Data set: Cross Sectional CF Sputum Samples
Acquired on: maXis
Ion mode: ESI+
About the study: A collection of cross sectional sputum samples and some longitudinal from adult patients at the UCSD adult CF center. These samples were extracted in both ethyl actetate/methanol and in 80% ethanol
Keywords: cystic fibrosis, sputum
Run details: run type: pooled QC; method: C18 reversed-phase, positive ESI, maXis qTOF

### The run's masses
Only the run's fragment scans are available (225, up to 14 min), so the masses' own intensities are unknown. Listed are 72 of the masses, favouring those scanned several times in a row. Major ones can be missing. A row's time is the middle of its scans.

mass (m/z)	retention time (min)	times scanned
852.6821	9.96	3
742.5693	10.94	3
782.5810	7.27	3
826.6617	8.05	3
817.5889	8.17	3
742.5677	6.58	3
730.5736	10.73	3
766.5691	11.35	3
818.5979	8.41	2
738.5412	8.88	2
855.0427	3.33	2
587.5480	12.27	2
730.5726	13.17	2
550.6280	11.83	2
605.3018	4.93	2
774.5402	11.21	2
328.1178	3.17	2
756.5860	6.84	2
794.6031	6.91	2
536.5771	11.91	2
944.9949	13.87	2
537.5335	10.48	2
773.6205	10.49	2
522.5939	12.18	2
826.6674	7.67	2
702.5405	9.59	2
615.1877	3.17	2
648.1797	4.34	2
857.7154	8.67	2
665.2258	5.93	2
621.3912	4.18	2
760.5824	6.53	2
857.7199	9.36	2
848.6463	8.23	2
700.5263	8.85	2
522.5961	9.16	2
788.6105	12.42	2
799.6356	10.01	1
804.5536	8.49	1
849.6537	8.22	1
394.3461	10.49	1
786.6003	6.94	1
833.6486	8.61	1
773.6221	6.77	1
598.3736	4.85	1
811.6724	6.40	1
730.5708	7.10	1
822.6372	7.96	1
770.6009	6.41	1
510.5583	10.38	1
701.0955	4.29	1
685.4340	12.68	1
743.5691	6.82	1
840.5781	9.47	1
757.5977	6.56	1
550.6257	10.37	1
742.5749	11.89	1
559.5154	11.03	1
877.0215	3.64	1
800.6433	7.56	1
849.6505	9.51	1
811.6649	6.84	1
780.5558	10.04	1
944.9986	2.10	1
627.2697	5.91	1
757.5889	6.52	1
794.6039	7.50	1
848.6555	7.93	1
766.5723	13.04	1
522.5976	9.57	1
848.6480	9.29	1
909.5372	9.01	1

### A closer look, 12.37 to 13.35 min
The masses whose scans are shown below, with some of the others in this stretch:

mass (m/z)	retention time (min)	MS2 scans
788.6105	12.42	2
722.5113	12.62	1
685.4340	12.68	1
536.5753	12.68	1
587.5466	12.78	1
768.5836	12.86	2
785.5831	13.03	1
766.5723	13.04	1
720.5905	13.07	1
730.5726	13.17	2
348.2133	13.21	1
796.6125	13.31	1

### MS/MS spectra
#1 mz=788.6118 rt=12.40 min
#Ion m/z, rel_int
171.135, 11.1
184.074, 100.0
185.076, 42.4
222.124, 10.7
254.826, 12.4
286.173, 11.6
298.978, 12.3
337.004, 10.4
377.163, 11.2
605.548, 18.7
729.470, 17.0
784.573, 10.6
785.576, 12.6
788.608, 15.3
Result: PC 36:1, C44H86NO8P, [M+H]+; phosphatidylcholine by its class-specific fragments.
Assigned peaks: 222.124: C9H21NO3P+; 605.548: C39H73O4+ (C5H14NO4P lost); 788.608: precursor

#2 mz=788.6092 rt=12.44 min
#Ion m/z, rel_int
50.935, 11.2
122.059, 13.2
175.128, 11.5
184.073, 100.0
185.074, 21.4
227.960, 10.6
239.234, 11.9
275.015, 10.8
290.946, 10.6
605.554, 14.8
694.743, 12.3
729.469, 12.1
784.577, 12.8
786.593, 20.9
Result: Tentative composition C44H87NO8P+. This scan alone may not settle the call.

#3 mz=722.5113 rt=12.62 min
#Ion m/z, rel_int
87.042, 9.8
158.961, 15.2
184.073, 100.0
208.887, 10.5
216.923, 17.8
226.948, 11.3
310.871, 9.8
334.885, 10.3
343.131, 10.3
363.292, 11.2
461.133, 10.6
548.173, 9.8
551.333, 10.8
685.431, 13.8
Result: Tentative composition C41H73NO7P+.
Assigned peaks: 363.292: C26H37N+•; 551.333: C30H50NO6P+•

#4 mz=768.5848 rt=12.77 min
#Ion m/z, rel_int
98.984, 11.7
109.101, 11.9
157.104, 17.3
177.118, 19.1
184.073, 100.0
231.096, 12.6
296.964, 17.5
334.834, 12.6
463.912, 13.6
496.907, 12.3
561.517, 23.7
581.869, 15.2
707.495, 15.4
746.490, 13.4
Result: ether phosphatidylcholine; PC O-36:4; C44H82NO7P; [M+H]+. Sum composition; the individual chains are not resolved.
Assigned peaks: 98.984: H4O4P+; 109.101: C8H13+

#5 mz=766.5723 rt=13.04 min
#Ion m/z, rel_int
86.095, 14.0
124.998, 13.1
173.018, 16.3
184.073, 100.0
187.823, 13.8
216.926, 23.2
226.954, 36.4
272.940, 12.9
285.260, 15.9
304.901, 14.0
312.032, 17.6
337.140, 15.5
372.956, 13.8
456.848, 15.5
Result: Tentative composition C44H81NO7P+. Some main peaks are unassigned, so the spectrum may be mixed.

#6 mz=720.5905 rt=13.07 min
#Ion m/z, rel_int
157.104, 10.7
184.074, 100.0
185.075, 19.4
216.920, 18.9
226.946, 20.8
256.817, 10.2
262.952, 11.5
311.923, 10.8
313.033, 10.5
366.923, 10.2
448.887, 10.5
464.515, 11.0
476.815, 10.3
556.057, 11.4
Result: ether phosphatidylcholine; PC O-32:0; C40H82NO7P; [M+H]+. Sum composition; the individual chains are not resolved.

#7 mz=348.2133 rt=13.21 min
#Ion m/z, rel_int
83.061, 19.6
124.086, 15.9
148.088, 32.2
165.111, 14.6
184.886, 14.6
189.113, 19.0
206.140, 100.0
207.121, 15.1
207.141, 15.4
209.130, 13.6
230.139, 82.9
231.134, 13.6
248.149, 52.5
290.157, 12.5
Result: Formula candidates: C15H30N3O6+ 0.11. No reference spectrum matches.

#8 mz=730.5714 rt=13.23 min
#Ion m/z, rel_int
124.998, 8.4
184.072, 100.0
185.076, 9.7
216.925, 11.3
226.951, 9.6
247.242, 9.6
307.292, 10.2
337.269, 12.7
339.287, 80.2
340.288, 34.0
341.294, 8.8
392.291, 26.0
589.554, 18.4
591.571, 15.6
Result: The ion is C41H81NO7P+. Class: Glycerophospholipids.
Assigned peaks: 247.242: C18H31+; 339.287: C21H39O3+; 392.291: C20H43NO4P+; 589.554: C39H73O3+ (C2H8NO4P lost); 591.571: C39H75O3+ (C2H6NO4P lost)

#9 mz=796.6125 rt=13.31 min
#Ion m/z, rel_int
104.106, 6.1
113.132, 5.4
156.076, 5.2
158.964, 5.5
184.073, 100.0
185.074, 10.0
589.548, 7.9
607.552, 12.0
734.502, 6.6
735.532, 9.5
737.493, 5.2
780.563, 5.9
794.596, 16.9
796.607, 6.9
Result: No formula scored well. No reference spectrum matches.

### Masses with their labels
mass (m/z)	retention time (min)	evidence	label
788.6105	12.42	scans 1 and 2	PC 36:1, C44H86NO8P [M+H]+
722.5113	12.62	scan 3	tentatively C41H73NO7P+
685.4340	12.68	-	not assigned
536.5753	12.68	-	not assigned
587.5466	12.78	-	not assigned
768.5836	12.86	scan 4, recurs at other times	PC O-36:4, C44H82NO7P [M+H]+ (perhaps background, or a peak's tail)
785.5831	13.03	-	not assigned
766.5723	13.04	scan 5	tentatively C44H81NO7P+ (the spectrum may be mixed)
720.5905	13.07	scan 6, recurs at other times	PC O-32:0, C40H82NO7P [M+H]+ (perhaps background, or a peak's tail)
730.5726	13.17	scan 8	C41H81NO7P+
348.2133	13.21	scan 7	not assigned
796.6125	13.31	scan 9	not assigned